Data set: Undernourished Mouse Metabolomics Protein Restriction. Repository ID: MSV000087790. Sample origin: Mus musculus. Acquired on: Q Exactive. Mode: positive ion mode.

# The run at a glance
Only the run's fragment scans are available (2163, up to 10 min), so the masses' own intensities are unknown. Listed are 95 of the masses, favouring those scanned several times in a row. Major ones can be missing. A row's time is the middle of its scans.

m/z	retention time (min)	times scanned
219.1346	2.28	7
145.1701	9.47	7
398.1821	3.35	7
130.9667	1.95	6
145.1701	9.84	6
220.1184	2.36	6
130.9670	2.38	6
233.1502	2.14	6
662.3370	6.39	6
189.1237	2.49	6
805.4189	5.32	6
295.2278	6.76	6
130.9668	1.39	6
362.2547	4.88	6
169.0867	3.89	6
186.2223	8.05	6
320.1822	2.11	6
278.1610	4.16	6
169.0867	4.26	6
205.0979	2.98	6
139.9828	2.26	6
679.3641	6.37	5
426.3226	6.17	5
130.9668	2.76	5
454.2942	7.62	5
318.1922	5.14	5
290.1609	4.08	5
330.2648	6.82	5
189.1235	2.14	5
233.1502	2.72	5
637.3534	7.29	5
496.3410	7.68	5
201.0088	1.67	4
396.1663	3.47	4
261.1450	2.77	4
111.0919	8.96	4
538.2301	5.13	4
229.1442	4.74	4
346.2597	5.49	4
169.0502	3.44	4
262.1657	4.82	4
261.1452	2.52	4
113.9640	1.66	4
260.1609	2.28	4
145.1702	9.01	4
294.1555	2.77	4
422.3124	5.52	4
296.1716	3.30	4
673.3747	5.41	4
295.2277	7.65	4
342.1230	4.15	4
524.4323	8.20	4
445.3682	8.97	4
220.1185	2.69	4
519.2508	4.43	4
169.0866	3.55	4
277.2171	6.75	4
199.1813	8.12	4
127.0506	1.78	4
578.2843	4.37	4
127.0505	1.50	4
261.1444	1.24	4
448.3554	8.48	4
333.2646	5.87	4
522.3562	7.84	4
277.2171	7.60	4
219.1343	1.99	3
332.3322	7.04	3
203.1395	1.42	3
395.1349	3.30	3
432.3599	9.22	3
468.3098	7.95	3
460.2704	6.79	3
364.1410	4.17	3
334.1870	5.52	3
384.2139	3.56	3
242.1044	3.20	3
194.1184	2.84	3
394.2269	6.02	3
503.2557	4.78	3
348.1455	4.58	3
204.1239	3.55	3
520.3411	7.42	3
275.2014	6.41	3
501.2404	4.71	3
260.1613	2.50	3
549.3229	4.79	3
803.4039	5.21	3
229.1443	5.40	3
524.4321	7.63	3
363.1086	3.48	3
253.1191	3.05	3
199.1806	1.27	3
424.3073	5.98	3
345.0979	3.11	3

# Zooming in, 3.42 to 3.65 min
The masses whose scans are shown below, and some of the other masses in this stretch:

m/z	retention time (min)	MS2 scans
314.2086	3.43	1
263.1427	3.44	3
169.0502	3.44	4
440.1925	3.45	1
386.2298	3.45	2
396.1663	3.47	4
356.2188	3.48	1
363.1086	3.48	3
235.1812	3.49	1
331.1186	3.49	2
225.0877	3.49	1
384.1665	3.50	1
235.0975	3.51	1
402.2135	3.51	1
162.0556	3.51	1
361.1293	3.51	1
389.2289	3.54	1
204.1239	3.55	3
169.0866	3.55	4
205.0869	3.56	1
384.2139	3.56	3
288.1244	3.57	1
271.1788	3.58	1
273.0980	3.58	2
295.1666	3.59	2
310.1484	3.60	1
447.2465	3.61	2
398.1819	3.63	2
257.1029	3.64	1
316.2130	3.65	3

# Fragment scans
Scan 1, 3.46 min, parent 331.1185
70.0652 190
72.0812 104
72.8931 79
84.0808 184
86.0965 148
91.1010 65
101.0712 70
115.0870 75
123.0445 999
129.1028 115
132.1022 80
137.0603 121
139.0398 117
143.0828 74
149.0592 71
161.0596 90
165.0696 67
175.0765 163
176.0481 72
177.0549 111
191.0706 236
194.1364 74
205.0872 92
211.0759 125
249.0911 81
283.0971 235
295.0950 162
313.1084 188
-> Losses from the precursor: H2O to 313.1084. Low-mass fragments fit 139.0398 C7H7O3+, 137.0603 C8H9O2+, 132.1022 C6H14NO2+, 129.1028 C6H13N2O+, 123.0445 C7H7O2+, 115.0870 C5H11N2O+, 101.0712 C4H9N2O+, 86.0965 C5H12N+, 84.0808 C5H10N+, 72.0812 C4H10N+, 70.0652 C4H8N+. Possible markers: 84.0808 (lysine or pipecolate immonium), 70.0652 (proline immonium). Formula candidates: C10H25N2O6P2+, score 0.21.

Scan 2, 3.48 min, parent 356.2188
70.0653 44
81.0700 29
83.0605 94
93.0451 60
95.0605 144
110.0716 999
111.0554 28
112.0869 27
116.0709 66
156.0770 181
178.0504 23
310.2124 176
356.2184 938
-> Ion C17H30N3O5+, likely [M+H]+ of C17H29N3O5; structure open. Class: Carboxylic acids and derivatives.
Annotated peaks:
70.0653 = C4H8N+
83.0605 = C4H7N2+
93.0451 = C5H5N2+
95.0605 = C5H7N2+
110.0716 = C5H8N3+
116.0709 = C5H10NO2+
156.0770 = C6H10N3O2+
310.2124 = C16H28N3O3+ loss of CH2O2
356.2184 = C17H30N3O5+ precursor

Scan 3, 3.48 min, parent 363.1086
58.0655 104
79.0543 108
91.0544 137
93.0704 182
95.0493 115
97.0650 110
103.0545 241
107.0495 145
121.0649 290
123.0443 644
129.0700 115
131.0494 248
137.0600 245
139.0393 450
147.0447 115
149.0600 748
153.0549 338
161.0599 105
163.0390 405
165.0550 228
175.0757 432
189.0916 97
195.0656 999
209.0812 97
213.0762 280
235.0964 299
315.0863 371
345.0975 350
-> Composition C18H19O8+; not identified further.
Annotated peaks:
79.0543 = C6H7+
91.0544 = C7H7+
93.0704 = C7H9+
95.0493 = C6H7O+
97.0650 = C6H9O+
103.0545 = C8H7+
107.0495 = C7H7O+
121.0649 = C8H9O+
123.0443 = C7H7O2+
129.0700 = C10H9+
131.0494 = C9H7O+
137.0600 = C8H9O2+
139.0393 = C7H7O3+
147.0447 = C9H7O2+
149.0600 = C9H9O2+
153.0549 = C8H9O3+
161.0599 = C10H9O2+
163.0390 = C9H7O3+
165.0550 = C9H9O3+
175.0757 = C11H11O2+
189.0916 = C12H13O2+
195.0656 = C10H11O4+
209.0812 = C11H13O4+
213.0762 = C10H13O5+
235.0964 = C13H15O4+
315.0863 = C17H15O6+ loss of CH4O2
345.0975 = C18H17O7+ loss of H2O

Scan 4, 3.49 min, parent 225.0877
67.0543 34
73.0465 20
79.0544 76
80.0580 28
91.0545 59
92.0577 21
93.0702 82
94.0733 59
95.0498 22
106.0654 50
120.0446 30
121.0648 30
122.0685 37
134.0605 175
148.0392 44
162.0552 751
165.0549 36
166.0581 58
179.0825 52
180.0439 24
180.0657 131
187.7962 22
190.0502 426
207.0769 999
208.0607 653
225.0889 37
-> Composition C10H13N2O4+; not identified further.
Annotated peaks:
79.0544 = C6H7+
91.0545 = C7H7+
93.0702 = C7H9+
106.0654 = C7H8N+
134.0605 = C8H8NO+ loss of C2H5NO3
148.0392 = C8H6NO2+ loss of C2H7NO2
162.0552 = C9H8NO2+ loss of CH5NO2
179.0825 = C9H11N2O2+ loss of CH2O2
180.0657 = C9H10NO3+ loss of CH3NO
190.0502 = C10H8NO3+ loss of H2O + NH3
207.0769 = C10H11N2O3+ loss of H2O
208.0607 = C10H10NO4+ loss of NH3
225.0889 = C10H13N2O4+ precursor

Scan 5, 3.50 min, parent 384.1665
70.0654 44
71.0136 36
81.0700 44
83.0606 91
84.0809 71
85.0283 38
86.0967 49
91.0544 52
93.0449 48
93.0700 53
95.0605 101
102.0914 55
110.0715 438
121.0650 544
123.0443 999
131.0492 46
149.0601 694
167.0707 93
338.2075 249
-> Low-mass fragments fit 123.0443 C7H7O2+, 121.0650 C8H9O+, 110.0715 C5H8N3+, 102.0914 C5H12NO+, 95.0605 C5H7N2+, 93.0700 C7H9+, 91.0544 C7H7+, 84.0809 C5H10N+, 83.0606 C4H7N2+. Possible markers: 110.0715 (histidine immonium).

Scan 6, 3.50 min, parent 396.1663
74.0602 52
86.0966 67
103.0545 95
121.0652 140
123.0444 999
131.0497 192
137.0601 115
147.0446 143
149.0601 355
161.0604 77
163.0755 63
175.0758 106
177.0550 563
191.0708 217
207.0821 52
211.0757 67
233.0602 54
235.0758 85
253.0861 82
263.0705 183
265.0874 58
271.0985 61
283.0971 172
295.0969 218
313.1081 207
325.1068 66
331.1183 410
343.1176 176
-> Ion C19H26NO8+, likely [M+NH4]+ of C19H22O8; structure open.
Annotated peaks:
103.0545 = C8H7+
121.0652 = C8H9O+
123.0444 = C7H7O2+
131.0497 = C9H7O+
137.0601 = C8H9O2+
147.0446 = C9H7O2+
149.0601 = C9H9O2+
161.0604 = C10H9O2+
163.0755 = C10H11O2+
175.0758 = C11H11O2+
177.0550 = C10H9O3+
191.0708 = C11H11O3+
211.0757 = C14H11O2+
233.0602 = C16H9O2+
235.0758 = C16H11O2+
253.0861 = C16H13O3+
263.0705 = C17H11O3+
265.0874 = C17H13O3+
283.0971 = C17H15O4+
295.0969 = C18H15O4+
313.1081 = C18H17O5+
325.1068 = C19H17O5+
331.1183 = C18H19O6+
343.1176 = C19H19O6+ loss of 2 H2O + NH3

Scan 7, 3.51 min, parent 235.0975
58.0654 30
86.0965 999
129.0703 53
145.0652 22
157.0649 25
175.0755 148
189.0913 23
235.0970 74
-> Losses from the precursor: C2H4O2 to 175.0755. Low-mass fragments fit 129.0703 C10H9+, 86.0965 C5H12N+. Possible markers: 86.0965 (leucine or isoleucine immonium).

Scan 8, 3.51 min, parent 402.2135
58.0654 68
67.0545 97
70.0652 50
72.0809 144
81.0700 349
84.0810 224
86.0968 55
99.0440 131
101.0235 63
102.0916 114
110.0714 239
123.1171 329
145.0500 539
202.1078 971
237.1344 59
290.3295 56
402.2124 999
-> Ion C19H32NO8+, likely [M+H]+ of C19H31NO8; structure open.
Annotated peaks:
58.0654 = C3H8N+
67.0545 = C5H7+
70.0652 = C4H8N+
72.0809 = C4H10N+
81.0700 = C6H9+
84.0810 = C5H10N+
86.0968 = C5H12N+
99.0440 = C5H7O2+
101.0235 = C4H5O3+
102.0916 = C5H12NO+
123.1171 = C9H15+
145.0500 = C6H9O4+
202.1078 = C9H16NO4+
237.1344 = C10H21O6+
402.2124 = C19H32NO8+ precursor
Possible structures for C19H31NO8 [M+H]+ (probability):
CC1(C)CC(OC(=O)CCC(=O)O)CC(C)(C)N1CCOC(=O)CCC(=O)O (in silico) (21%)
not listed (79%)

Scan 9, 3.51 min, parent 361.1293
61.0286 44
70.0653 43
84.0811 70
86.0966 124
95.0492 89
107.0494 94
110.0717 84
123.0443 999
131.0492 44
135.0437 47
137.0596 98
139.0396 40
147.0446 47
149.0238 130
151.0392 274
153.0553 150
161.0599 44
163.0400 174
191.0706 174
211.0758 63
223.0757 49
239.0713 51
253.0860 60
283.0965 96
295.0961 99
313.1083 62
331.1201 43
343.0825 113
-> Low-mass fragments fit 153.0553 C8H9O3+, 123.0443 C7H7O2+, 110.0717 C5H8N3+, 107.0494 C7H7O+, 95.0492 C6H7O+, 86.0966 C5H12N+, 84.0811 C5H10N+.

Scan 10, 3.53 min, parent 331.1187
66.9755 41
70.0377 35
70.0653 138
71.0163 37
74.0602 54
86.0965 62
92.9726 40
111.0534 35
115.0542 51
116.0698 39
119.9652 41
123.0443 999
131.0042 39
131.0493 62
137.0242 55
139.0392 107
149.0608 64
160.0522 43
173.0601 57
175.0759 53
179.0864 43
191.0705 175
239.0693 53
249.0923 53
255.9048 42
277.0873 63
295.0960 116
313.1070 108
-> Losses from the precursor: H2O to 313.1070. Low-mass fragments fit 139.0392 C7H7O3+, 123.0443 C7H7O2+, 115.0542 C9H7+, 86.0965 C5H12N+, 74.0602 C3H8NO+, 70.0653 C4H8N+.

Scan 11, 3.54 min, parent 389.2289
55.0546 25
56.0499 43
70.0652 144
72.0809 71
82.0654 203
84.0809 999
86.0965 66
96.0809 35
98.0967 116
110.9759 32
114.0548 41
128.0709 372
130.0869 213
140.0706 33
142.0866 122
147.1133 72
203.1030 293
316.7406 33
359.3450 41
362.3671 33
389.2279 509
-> Ion C18H33N2O7+, likely [M+H]+ of C18H32N2O7; structure open. Class: Carboxylic acids and derivatives.
Annotated peaks:
56.0499 = C3H6N+
70.0652 = C4H8N+
72.0809 = C4H10N+
82.0654 = C5H8N+
84.0809 = C5H10N+
86.0965 = C5H12N+
98.0967 = C6H12N+
114.0548 = C5H8NO2+
128.0709 = C6H10NO2+
130.0869 = C6H12NO2+
142.0866 = C7H12NO2+
147.1133 = C6H15N2O2+
203.1030 = C8H15N2O4+
389.2279 = C18H33N2O7+ precursor

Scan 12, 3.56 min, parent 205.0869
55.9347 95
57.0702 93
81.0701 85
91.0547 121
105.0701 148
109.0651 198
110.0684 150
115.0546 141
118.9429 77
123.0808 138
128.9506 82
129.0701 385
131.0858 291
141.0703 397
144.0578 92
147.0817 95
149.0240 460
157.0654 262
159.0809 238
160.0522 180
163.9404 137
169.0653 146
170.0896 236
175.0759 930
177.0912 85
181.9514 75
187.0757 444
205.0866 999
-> Composition C12H13O3+; not identified further.
Annotated peaks:
57.0702 = C4H9+
81.0701 = C6H9+
91.0547 = C7H7+
105.0701 = C8H9+
109.0651 = C7H9O+ loss of C5H4O2
115.0546 = C9H7+ loss of C3H6O3
123.0808 = C8H11O+ loss of C4H2O2
129.0701 = C10H9+ loss of C2H4O3
131.0858 = C10H11+ loss of C2H2O3
141.0703 = C11H9+ loss of CH2O2 + H2O
147.0817 = C10H11O+ loss of C2H2O2
149.0240 = C8H5O3+ loss of C4H8
157.0654 = C11H9O+ loss of CH4O2
159.0809 = C11H11O+ loss of CH2O2
160.0522 = C10H8O2+•
169.0653 = C12H9O+ loss of 2 H2O
175.0759 = C11H11O2+ loss of CH2O
177.0912 = C11H13O2+ loss of CO
187.0757 = C12H11O2+ loss of H2O
205.0866 = C12H13O3+ precursor

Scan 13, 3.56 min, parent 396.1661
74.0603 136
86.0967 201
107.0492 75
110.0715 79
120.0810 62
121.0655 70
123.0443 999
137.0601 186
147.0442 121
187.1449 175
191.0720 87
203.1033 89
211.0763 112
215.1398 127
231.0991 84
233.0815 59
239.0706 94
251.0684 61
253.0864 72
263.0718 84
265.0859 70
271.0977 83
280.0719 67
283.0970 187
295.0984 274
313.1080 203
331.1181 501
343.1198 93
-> Ion formula probably C19H26NO8+.
Annotated peaks:
74.0603 = C3H8NO+
86.0967 = C5H12N+
107.0492 = C7H7O+
120.0810 = C8H10N+
121.0655 = C8H9O+
123.0443 = C7H7O2+
137.0601 = C8H9O2+
147.0442 = C9H7O2+
211.0763 = C14H11O2+
233.0815 = C13H13O4+
253.0864 = C16H13O3+
263.0718 = C17H11O3+
265.0859 = C17H13O3+
271.0977 = C16H15O4+
283.0970 = C17H15O4+
295.0984 = C18H15O4+
313.1080 = C18H17O5+
331.1181 = C18H19O6+
343.1198 = C19H19O6+ loss of 2 H2O + NH3

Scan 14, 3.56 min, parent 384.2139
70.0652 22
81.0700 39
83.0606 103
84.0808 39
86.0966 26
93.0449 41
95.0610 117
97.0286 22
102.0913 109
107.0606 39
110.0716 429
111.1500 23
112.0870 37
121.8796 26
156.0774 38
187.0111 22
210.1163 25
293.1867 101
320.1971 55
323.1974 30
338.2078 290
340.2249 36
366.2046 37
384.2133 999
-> Ion C18H30N3O6+, likely [M+H]+ of C18H29N3O6; structure open.
Annotated peaks:
70.0652 = C4H8N+
81.0700 = C6H9+
83.0606 = C4H7N2+
84.0808 = C5H10N+
86.0966 = C5H12N+
93.0449 = C5H5N2+
95.0610 = C5H7N2+
97.0286 = C5H5O2+
102.0913 = C5H12NO+
107.0606 = C6H7N2+
110.0716 = C5H8N3+
112.0870 = C5H10N3+
156.0774 = C6H10N3O2+
293.1867 = C16H25N2O3+ loss of C2H5NO3
320.1971 = C17H26N3O3+ loss of CH2O2 + H2O
323.1974 = C17H27N2O4+ loss of CH3NO2
338.2078 = C17H28N3O4+ loss of CH2O2
340.2249 = C17H30N3O4+ loss of CO2
366.2046 = C18H28N3O5+ loss of H2O
384.2133 = C18H30N3O6+ precursor
Possible structures for C18H29N3O6 [M+H]+ (probability):
O=C(O)CCCCCCCCCC(O)C(=O)NC(Cc1cnc[nH]1)C(=O)O (in silico) (12%)
O=C(CCCCCCCC(=O)OCCCO)NC(Cc1c[nH]cn1)C(=O)O (in silico) (3%)
not listed (85%)

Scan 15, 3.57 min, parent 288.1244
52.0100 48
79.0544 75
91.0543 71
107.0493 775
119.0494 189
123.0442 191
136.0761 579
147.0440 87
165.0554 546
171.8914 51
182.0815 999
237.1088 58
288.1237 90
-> Ion C16H18NO4+, likely [M+H]+ of C16H17NO4; structure open.
Annotated peaks:
79.0544 = C6H7+
91.0543 = C7H7+
107.0493 = C7H7O+
119.0494 = C8H7O+
123.0442 = C7H7O2+
136.0761 = C8H10NO+
147.0440 = C9H7O2+
165.0554 = C9H9O3+
182.0815 = C9H12NO3+
288.1237 = C16H18NO4+ precursor

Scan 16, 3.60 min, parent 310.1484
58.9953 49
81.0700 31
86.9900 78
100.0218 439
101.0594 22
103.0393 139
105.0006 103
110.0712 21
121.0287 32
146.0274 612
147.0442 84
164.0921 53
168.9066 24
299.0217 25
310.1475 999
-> Formula candidates: C16H24NO3S+, score 0.87. The first would be C16H23NO3S as [M+H]+. If C16H24NO3S+: fragments: 147.0442 C9H7O2+, 146.0274 C5H8NO2S+, 121.0287 C7H5O2+, 105.0006 C3H5O2S+, 103.0393 C4H7O3+, 100.0218 C4H6NS+, 86.9900 C3H3OS+, 81.0700 C6H9+, 58.9953 C2H3S+.

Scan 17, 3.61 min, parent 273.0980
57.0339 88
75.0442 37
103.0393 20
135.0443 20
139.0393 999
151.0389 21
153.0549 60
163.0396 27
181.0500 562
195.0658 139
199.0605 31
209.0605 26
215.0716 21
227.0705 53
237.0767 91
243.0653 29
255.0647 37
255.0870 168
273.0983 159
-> Ion C12H17O7+, likely [M+H]+ of C12H16O7; structure open.
Annotated peaks:
57.0339 = C3H5O+
139.0393 = C7H7O3+
153.0549 = C8H9O3+
181.0500 = C9H9O4+ loss of C3H8O3
195.0658 = C10H11O4+ loss of C2H6O3
237.0767 = C12H13O5+ loss of 2 H2O
255.0870 = C12H15O6+ loss of H2O
273.0983 = C12H17O7+ precursor

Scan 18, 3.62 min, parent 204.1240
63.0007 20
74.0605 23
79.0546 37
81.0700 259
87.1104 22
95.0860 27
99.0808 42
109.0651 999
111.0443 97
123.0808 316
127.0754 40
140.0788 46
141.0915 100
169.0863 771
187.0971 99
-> Composition C9H18NO4+; not identified further.
Annotated peaks:
81.0700 = C6H9+
99.0808 = C6H11O+
109.0651 = C7H9O+
111.0443 = C6H7O2+
123.0808 = C8H11O+
127.0754 = C7H11O2+ loss of C2H7NO2
141.0915 = C8H13O2+ loss of CH5NO2
169.0863 = C9H13O3+ loss of H2O + NH3
187.0971 = C9H15O4+ loss of NH3

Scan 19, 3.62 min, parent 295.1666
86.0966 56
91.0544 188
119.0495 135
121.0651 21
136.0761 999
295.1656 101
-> [M+H]+ of C15H22N2O4: H-Tyr-Leu-OH, CC(C)CC(NC(=O)C(N)Cc1ccc(O)cc1)C(=O)O, or an isomer much like it.
Annotated peaks:
86.0966 = C5H12N+
91.0544 = C7H7+
119.0495 = C8H7O+
136.0761 = C8H10NO+
295.1656 = C15H23N2O4+ precursor
Possible structures for C15H22N2O4 [M+H]+ (probability):
H-Tyr-Leu-OH, CC(C)CC(NC(=O)C(N)Cc1ccc(O)cc1)C(=O)O (40%)
H-Tyr-Ile-OH, CCC(C)C(NC(=O)C(N)Cc1ccc(O)cc1)C(=O)O (9%)
not listed (51%)

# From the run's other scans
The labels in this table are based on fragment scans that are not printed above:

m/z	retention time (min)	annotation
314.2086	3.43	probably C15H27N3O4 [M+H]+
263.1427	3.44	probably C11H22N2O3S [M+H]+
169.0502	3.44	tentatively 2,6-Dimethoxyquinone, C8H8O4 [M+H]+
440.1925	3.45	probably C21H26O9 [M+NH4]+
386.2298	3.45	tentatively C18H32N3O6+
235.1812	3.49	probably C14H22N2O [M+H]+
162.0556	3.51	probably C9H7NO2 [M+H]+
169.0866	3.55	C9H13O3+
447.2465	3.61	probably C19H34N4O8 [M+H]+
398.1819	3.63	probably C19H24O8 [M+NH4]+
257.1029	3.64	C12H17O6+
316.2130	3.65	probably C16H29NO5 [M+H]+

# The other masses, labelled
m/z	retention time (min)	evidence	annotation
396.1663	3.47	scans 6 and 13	probably C19H22O8 [M+NH4]+
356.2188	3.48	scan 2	probably C17H29N3O5 [M+H]+
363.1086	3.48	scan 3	C18H19O8+
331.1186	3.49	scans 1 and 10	unassigned
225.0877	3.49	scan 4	C10H13N2O4+
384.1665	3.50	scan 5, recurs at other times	unassigned (perhaps background, or a peak's tail)
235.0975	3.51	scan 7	unassigned
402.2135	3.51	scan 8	probably C19H31NO8 [M+H]+
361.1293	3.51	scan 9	unassigned
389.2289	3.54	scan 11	probably C18H32N2O7 [M+H]+
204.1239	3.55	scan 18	C9H18NO4+
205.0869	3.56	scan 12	C12H13O3+
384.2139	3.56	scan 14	probably C18H29N3O6 [M+H]+
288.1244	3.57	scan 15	probably C16H17NO4 [M+H]+
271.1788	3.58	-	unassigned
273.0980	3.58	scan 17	probably C12H16O7 [M+H]+
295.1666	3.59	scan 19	H-Tyr-Leu-OH or an isomer, C15H22N2O4 [M+H]+
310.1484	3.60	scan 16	unassigned